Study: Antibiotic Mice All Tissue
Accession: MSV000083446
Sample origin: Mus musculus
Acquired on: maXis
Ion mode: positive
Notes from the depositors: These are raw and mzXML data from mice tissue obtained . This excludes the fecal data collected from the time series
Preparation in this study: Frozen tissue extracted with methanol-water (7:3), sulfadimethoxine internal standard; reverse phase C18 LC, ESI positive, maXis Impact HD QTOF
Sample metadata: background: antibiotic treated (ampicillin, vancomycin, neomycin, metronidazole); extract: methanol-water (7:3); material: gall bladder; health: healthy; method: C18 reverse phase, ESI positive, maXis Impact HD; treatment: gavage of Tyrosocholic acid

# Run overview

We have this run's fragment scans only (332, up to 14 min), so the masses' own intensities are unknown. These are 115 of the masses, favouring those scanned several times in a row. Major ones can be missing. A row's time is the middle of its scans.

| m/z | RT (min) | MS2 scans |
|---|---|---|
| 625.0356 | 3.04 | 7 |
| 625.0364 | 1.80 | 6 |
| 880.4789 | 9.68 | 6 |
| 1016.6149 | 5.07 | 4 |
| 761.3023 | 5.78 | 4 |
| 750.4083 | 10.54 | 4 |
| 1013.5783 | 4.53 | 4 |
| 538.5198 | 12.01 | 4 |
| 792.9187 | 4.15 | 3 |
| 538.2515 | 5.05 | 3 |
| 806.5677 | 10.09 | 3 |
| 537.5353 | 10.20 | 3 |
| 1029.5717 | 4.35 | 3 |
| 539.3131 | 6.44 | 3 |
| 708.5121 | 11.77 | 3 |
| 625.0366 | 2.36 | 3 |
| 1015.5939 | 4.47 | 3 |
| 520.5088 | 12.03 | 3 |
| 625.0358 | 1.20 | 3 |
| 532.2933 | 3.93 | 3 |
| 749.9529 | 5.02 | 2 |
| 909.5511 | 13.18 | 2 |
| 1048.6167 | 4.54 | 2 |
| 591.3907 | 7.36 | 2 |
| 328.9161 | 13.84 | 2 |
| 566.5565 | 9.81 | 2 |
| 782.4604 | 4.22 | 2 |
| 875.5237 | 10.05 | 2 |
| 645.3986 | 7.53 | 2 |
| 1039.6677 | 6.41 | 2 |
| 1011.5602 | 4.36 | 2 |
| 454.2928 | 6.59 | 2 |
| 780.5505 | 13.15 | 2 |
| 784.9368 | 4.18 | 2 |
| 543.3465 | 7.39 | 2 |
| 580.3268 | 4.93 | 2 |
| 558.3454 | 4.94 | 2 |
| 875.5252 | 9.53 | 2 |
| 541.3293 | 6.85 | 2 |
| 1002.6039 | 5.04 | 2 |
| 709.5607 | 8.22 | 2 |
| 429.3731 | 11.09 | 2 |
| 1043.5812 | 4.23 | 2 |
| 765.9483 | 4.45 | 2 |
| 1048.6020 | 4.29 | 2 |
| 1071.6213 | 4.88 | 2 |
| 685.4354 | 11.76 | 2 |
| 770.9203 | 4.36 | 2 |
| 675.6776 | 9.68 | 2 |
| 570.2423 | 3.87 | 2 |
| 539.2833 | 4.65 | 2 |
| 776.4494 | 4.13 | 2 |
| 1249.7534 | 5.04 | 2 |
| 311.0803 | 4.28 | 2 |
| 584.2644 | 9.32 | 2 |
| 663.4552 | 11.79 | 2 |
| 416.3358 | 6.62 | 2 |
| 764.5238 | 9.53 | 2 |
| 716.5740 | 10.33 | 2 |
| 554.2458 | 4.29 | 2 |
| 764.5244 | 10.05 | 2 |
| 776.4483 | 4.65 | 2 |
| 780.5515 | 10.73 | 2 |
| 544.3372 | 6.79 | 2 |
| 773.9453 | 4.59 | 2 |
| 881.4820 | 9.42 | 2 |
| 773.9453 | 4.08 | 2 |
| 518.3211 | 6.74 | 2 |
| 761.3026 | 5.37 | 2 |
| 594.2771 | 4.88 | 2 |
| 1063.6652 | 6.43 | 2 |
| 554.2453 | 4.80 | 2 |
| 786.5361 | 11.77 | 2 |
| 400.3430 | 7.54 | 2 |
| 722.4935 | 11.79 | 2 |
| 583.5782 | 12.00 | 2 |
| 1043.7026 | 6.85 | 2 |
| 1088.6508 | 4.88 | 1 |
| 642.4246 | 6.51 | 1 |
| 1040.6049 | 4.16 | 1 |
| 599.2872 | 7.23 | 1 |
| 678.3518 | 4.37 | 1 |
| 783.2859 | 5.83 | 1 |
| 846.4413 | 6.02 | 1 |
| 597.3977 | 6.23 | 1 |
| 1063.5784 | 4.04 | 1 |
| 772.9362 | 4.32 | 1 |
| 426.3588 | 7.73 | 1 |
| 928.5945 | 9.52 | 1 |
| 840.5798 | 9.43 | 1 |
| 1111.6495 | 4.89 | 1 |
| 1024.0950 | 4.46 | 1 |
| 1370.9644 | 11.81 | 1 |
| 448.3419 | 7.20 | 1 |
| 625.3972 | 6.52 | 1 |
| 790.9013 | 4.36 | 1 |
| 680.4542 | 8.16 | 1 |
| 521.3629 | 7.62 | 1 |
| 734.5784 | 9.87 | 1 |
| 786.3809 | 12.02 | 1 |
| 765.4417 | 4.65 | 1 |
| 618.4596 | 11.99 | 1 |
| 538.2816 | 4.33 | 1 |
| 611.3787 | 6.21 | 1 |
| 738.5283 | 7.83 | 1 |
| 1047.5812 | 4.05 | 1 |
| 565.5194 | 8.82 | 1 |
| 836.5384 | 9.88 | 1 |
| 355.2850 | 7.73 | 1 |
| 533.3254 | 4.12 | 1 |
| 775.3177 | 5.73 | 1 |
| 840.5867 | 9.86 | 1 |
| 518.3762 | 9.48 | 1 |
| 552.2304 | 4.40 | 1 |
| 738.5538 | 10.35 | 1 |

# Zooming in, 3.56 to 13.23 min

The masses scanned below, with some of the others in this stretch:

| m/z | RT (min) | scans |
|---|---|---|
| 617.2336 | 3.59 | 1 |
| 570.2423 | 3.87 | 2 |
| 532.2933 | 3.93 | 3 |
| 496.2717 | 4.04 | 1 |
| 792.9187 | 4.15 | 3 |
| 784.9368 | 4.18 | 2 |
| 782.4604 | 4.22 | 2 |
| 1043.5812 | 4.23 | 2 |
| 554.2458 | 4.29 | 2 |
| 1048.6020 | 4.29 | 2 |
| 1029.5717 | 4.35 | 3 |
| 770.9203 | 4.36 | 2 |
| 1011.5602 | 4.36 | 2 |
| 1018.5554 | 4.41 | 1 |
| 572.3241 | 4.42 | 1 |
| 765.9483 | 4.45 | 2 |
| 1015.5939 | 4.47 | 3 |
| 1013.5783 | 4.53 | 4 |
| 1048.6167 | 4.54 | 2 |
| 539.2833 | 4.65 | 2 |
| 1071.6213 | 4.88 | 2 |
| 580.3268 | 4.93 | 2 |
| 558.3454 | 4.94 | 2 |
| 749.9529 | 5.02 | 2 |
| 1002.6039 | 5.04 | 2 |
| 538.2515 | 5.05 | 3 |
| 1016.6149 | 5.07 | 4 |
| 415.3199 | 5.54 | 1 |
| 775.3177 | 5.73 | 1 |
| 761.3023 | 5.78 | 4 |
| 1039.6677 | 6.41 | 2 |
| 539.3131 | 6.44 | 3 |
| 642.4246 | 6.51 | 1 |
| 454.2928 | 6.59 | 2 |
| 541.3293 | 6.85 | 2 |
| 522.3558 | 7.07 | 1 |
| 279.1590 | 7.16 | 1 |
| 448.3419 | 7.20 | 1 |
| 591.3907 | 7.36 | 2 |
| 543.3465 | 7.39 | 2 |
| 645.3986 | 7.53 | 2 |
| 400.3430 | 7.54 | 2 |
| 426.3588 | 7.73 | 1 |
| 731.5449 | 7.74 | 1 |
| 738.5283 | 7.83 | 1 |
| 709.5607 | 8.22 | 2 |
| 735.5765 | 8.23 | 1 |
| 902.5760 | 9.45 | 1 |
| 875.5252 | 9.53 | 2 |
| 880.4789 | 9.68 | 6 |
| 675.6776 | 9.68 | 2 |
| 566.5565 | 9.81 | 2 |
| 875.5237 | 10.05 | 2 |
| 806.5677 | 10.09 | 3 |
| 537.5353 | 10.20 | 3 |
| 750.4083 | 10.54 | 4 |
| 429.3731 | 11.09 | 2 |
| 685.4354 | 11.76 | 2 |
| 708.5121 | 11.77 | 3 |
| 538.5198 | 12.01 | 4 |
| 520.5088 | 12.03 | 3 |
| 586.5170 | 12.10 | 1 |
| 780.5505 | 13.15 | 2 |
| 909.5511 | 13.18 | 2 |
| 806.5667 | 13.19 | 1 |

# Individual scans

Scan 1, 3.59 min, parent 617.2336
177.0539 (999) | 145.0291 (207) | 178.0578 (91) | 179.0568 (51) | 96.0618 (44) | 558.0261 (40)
C30H37N2O12+; most likely C30H36N2O12 as [M+H]+. No structure assigned.
Assigned peaks: 145.0291 C9H5O2+ | 177.0539 C10H9O3+
Chance of each structure for C30H36N2O12 [M+H]+: COc1cc(C=CC(=O)NCCCCNC(=O)C=Cc2ccc(OC3OC(C(=O)O)C(O)C(O)C3O)c(OC)c2)ccc1O (in silico): 0.20 | other: 0.80

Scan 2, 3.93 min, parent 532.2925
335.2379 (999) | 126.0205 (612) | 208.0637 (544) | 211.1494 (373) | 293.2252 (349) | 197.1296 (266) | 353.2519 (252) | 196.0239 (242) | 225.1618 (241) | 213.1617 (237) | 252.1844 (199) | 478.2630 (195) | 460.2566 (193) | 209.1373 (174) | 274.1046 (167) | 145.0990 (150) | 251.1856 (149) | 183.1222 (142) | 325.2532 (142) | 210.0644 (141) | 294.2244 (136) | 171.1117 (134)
C26H46NO8S+; most likely C26H45NO8S as [M+H]+. No structure assigned.
Assigned peaks: 126.0205 C2H8NO3S+ | 196.0239 C8H6NO5+ | 208.0637 C7H14NO4S+ | 209.1373 C9H21O5+ | 211.1494 C13H23S+ | 213.1617 C16H21+ | 225.1618 C17H21+ | 251.1856 C12H27O5+ | 294.2244 C18H32NS+ | 478.2630 C26H40NO5S+ (loss of 3 H2O)

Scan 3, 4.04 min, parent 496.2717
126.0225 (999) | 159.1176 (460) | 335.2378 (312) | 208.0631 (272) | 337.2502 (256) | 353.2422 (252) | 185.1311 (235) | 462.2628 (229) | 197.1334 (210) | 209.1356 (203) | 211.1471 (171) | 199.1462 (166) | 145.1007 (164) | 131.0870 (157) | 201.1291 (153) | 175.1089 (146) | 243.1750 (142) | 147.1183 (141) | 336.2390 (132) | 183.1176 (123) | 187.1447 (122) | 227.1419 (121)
Composition C26H42NO6S+; not identified further.
Assigned peaks: 126.0225 C2H8NO3S+ | 145.1007 C11H13+ | 159.1176 C12H15+ | 183.1176 C14H15+ | 185.1311 C14H17+ | 197.1334 C15H17+ | 199.1462 C15H19+ | 201.1291 C11H21OS+ | 208.0631 C7H14NO4S+ | 209.1356 C13H21S+ | 211.1471 C16H19+ | 227.1419 C16H19O+ | 243.1750 C17H23O+ | 337.2502 C24H33O+

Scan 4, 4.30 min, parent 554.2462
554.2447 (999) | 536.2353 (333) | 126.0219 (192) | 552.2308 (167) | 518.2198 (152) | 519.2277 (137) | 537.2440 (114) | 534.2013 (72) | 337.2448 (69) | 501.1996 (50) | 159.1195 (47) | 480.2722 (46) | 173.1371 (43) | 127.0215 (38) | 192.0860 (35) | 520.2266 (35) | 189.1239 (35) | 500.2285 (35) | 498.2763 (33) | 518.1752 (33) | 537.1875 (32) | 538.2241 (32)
C26H33FN9O2S+ fits the precursor's mass; [M+H]+ of C26H32FN9O2S. Structure not assigned.
Assigned peaks: 159.1195 C9H19S+ | 189.1239 C6H14FN6+ | 480.2722 C25H33FN8O+• | 500.2285 C26H27FN9O+ | 501.1996 C26H26FN8S+ (loss of 2 H2O + NH3) | 519.2277 C26H31N8O2S+ (loss of H2FN) | 536.2353 C26H31FN9OS+ (loss of H2O) | 537.2440 C26H32FN9OS+• | 554.2447 C26H33FN9O2S+ precursor

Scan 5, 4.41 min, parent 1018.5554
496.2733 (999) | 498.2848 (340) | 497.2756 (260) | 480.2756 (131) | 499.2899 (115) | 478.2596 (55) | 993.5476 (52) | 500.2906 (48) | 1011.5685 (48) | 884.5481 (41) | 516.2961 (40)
Ion formula probably C50H84NO20+.
Assigned peaks: 478.2596 C29H36NO5+ | 496.2733 C22H42NO11+ | 498.2848 C29H40NO6+ | 516.2961 C29H42NO7+

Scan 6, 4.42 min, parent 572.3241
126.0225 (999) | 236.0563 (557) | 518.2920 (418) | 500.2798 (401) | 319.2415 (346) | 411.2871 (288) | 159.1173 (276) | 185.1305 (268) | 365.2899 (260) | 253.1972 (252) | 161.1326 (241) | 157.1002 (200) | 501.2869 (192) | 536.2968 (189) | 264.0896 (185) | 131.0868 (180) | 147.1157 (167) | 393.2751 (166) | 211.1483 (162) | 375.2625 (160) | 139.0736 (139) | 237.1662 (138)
C29H50NO8S+; most likely C29H49NO8S as [M+H]+. No structure assigned.
Assigned peaks: 126.0225 C2H8NO3S+ | 147.1157 C11H15+ | 157.1002 C12H13+ | 159.1173 C12H15+ | 161.1326 C12H17+ | 211.1483 C16H19+ | 236.0563 C11H10NO5+ | 237.1662 C15H25S+ | 253.1972 C16H29S+ | 264.0896 C10H18NO5S+ | 365.2899 C19H41O6+ | 393.2751 C27H37O2+ | 411.2871 C27H39O3+ | 500.2798 C29H42NO4S+ | 501.2869 C26H45O7S+ (loss of C3H5NO) | 518.2920 C29H44NO5S+ (loss of 3 H2O)

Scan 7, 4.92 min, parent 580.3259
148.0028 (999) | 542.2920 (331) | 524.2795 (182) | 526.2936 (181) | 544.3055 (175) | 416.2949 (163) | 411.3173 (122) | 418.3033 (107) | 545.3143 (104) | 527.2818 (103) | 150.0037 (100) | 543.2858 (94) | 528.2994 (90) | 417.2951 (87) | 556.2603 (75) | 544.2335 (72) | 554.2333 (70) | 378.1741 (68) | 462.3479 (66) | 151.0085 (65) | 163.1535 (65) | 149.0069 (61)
C29H51NNaO7S+; most likely C29H51NO7S as [M+Na]+. No structure assigned.
Assigned peaks: 150.0037 C3H4NO6+ | 417.2951 C24H42NaO4+
Chance of each structure for C29H51NO7S [M+Na]+: CC(CCCC(C)C1CCC2C3C(O)CC4CC(O)CCC4(C)C3CC(O)C12C)C(=O)NCCS(=O)(=O)O: 0.10 | CC(CCCC(C)C1CCC2C3C(O)CC4CC(O)CC(O)C4(C)C3CCC12C)C(=O)NCCS(=O)(=O)O: 0.05 | other: 0.85

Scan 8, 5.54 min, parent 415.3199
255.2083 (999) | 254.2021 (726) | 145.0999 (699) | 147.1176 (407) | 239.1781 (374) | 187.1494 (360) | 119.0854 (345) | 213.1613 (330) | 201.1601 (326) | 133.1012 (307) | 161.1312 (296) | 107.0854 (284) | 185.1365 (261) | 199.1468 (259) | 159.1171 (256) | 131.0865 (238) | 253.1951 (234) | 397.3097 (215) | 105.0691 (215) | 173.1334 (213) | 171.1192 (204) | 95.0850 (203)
Composition C27H43O3+; not identified further. This ion alone may not settle the call.
Assigned peaks: 95.0850 C7H11+ | 105.0691 C8H9+ | 107.0854 C8H11+ | 119.0854 C9H11+ | 133.1012 C10H13+ | 145.0999 C11H13+ | 147.1176 C11H15+ | 159.1171 C12H15+ | 161.1312 C12H17+ | 173.1334 C13H17+ | 199.1468 C15H19+ | 239.1781 C18H23+ | 253.1951 C19H25+ | 254.2021 C19H26+• | 255.2083 C19H27+ | 397.3097 C27H41O2+ (loss of H2O)

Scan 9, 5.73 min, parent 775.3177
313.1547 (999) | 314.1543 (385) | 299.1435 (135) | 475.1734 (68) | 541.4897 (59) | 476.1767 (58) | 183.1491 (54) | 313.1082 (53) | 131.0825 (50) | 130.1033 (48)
C40H47N4O12+; most likely C40H46N4O12 as [M+H]+. No structure assigned. Class: Tetrapyrroles and derivatives.
Assigned peaks: 183.1491 C10H19N2O+ | 313.1547 C18H21N2O3+ | 476.1767 C20H30NO12+

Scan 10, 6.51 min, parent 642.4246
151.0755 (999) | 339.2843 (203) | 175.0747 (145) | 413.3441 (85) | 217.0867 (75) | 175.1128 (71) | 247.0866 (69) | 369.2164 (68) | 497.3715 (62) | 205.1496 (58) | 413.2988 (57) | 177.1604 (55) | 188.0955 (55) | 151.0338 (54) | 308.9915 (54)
Ion formula probably C34H60NO10+. This scan alone may not settle the call.
Assigned peaks: 151.0755 C9H11O2+ | 175.0747 C11H11O2+ | 217.0867 C13H13O3+

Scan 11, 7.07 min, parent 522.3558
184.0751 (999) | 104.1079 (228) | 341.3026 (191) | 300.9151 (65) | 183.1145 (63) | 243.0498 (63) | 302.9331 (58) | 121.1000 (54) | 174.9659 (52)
Composition C26H53NO7P+; not identified further. This scan alone may not settle the call.
Assigned peaks: 104.1079 C5H14NO+ | 121.1000 C9H13+ | 183.1145 C7H20O3P+ | 184.0751 C12H10NO+ | 341.3026 C21H41O3+

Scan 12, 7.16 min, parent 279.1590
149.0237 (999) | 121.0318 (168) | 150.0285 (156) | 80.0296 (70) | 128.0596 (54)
C16H23O4+; most likely C16H22O4 as [M+H]+. No structure assigned.
Assigned peaks: 149.0237 C8H5O3+

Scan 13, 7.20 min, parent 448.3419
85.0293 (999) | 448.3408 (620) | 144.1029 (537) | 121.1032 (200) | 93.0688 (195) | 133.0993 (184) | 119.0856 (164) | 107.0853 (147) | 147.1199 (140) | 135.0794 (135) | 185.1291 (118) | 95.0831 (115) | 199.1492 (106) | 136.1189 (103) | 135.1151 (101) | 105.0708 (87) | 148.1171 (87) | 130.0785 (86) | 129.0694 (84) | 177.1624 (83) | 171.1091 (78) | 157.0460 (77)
Composition C27H46NO4+; not identified further. Class: Fatty Acyls.
Assigned peaks: 85.0293 C4H5O2+ | 93.0688 C7H9+ | 105.0708 C8H9+ | 107.0853 C8H11+ | 119.0856 C9H11+ | 129.0694 C10H9+ | 135.0794 C9H11O+ | 177.1624 C13H21+ | 199.1492 C15H19+ | 448.3408 C27H46NO4+ precursor

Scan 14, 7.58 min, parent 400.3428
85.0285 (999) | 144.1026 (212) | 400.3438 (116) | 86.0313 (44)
Lipid: CAR 16:0 (C23H45NO4, [M+H]+).
Assigned peaks: 85.0285 C4H5O2+ | 144.1026 C7H14NO2+ | 400.3438 C23H46NO4+ precursor

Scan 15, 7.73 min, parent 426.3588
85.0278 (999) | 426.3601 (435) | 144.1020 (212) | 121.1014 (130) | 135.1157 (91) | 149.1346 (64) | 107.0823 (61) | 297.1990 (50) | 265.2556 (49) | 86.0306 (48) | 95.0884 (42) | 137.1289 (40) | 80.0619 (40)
Composition C25H48NO4+; not identified further. Class: Fatty Acyls.
Assigned peaks: 85.0278 C4H5O2+ | 121.1014 C9H13+ | 135.1157 C10H15+ | 144.1020 C7H14NO2+ | 426.3601 C25H48NO4+ precursor

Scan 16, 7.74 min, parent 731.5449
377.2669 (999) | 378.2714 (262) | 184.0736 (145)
Composition C42H76NaO8+; not identified further.

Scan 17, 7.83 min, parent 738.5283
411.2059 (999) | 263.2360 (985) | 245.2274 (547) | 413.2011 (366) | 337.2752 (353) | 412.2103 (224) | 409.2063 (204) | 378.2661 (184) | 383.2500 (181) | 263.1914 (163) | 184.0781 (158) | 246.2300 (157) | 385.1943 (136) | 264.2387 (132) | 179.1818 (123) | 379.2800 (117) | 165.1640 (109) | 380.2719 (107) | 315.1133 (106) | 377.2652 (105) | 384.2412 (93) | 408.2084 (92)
Small ions: 165.1640 C12H21+.

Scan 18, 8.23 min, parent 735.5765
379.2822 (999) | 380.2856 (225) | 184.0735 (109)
Composition C42H80NaO8+; not identified further.

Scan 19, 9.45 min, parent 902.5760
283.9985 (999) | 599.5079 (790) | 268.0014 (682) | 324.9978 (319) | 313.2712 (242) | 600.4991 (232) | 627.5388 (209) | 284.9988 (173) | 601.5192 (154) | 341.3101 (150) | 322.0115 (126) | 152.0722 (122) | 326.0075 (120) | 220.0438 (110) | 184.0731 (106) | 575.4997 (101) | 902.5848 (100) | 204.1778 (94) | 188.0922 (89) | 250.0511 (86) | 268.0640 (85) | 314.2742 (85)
Ion formula probably C47H85NO13P+.
Assigned peaks: 184.0731 C5H15NO4P+ | 188.0922 C8H14NO4+ | 220.0438 C7H10NO7+ | 250.0511 C15H8NO3+ | 268.0014 C10H7NO6P+ | 283.9985 C3H11NO12P+ | 284.9988 C7H10O10P+ | 313.2712 C19H37O3+ | 575.4997 C37H67O4+ | 600.4991 C38H66NO4+ | 601.5192 C39H69O4+

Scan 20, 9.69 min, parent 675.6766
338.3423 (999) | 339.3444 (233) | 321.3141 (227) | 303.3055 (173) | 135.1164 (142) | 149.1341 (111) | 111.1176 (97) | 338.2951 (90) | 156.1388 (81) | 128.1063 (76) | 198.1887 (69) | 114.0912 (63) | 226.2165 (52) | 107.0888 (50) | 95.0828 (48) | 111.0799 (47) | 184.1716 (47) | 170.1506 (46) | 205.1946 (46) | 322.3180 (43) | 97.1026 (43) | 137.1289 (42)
Composition C44H87N2O2+; not identified further.
Assigned peaks: 111.0799 C7H11O+ | 111.1176 C8H15+ | 114.0912 C6H12NO+ | 128.1063 C7H14NO+ | 135.1164 C10H15+ | 156.1388 C9H18NO+ | 205.1946 C15H25+ | 226.2165 C14H28NO+ | 303.3055 C22H39+ | 321.3141 C22H41O+ | 338.3423 C22H44NO+

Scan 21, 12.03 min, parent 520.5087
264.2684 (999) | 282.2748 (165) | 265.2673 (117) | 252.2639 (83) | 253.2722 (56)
Composition C34H66NO2+; not identified further. This ion alone may not settle the call.
Assigned peaks: 264.2684 C18H34N+

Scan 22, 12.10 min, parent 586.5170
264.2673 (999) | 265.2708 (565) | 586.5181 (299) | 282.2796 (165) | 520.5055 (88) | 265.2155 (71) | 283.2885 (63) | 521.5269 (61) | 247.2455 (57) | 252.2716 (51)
Tentatively the lipid Cer 38:5;O2 (C38H67NO3, [M+H]+). This scan alone may not settle the call.
Assigned peaks: 264.2673 C18H34N+ | 265.2155 C17H29O2+ | 282.2796 C18H36NO+ | 520.5055 C34H66NO2+ (loss of C4H2O) | 586.5181 C38H68NO3+ precursor

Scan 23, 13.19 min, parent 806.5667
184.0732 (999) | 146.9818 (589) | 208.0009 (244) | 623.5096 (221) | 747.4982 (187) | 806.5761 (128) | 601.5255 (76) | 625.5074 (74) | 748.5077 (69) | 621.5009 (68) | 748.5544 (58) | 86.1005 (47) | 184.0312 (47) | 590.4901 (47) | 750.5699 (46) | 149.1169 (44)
C46H81NO8P+; most likely C46H80NO8P as [M+H]+. No structure assigned.
Assigned peaks: 149.1169 C7H17O3+ | 184.0732 C5H15NO4P+ | 747.4982 C43H72O8P+ (loss of C3H9N) | 806.5761 C46H81NO8P+ precursor

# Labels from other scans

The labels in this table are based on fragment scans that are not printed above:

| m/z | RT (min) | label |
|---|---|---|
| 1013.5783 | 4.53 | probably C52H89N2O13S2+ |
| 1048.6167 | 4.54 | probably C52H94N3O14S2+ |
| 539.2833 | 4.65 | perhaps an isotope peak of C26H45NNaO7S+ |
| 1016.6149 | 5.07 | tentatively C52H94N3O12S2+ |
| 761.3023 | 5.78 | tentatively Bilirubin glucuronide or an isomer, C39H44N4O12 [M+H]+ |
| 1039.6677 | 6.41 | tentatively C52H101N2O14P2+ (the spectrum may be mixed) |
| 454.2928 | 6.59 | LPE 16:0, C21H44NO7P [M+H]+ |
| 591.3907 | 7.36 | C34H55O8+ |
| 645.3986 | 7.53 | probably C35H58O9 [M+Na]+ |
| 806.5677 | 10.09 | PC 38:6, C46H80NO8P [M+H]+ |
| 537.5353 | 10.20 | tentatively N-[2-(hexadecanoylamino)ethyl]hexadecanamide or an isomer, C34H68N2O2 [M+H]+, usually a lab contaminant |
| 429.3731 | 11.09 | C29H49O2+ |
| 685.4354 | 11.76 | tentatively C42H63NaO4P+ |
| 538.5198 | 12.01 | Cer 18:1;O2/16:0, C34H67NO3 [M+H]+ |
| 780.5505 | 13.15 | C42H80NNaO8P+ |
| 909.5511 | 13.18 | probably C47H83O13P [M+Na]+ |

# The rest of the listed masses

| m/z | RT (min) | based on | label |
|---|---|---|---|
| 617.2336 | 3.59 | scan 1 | probably C30H36N2O12 [M+H]+ |
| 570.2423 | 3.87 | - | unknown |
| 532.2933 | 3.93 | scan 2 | probably C26H45NO8S [M+H]+ |
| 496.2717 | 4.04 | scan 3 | C26H42NO6S+ |
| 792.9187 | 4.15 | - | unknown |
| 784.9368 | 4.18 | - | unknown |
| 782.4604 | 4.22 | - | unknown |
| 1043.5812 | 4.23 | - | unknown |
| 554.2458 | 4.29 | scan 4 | probably C26H32FN9O2S [M+H]+ |
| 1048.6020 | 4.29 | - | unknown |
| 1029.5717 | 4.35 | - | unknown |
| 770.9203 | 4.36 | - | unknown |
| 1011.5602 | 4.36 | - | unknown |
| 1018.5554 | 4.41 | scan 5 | tentatively C50H84NO20+ |
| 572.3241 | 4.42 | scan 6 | probably C29H49NO8S [M+H]+ |
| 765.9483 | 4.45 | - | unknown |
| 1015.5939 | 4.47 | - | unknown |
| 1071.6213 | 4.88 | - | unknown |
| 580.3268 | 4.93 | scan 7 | probably C29H51NO7S [M+Na]+ |
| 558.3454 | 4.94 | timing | probably [M+H]+ of the molecule that gives 580.3268 (C29H51NO7S) |
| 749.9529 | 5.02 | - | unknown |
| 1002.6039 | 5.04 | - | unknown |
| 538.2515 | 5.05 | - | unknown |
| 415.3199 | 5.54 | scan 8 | probably C27H43O3+ |
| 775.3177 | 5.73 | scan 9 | probably C40H46N4O12 [M+H]+ |
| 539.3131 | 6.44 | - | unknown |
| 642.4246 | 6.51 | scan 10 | tentatively C34H60NO10+ |
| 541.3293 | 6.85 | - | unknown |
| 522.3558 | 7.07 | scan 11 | probably C26H53NO7P+ |
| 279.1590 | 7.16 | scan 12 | probably C16H22O4 [M+H]+ |
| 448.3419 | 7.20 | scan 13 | C27H46NO4+ |
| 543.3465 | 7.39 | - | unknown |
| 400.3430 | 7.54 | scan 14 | CAR 16:0, C23H45NO4 [M+H]+ |
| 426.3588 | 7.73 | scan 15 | C25H48NO4+ |
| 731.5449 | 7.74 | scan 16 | C42H76NaO8+ |
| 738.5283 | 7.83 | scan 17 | unknown |
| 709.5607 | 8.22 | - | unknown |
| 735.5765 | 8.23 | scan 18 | C42H80NaO8+ |
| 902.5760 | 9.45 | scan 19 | tentatively C47H85NO13P+ |
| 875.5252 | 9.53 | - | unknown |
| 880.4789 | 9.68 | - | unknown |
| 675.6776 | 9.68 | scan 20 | C44H87N2O2+ |
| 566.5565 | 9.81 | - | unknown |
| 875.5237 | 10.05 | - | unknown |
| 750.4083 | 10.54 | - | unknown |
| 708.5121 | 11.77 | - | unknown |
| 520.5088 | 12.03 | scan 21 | probably C34H66NO2+ |
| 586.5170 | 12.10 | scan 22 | tentatively Cer 38:5;O2, C38H67NO3 [M+H]+ |
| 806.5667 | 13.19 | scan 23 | probably C46H80NO8P [M+H]+ |

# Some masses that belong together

- At 4.93 min, 2 masses probably come from one molecule, C29H51NO7S: 580.3268 [M+Na]+ and 558.3454 [M+H]+.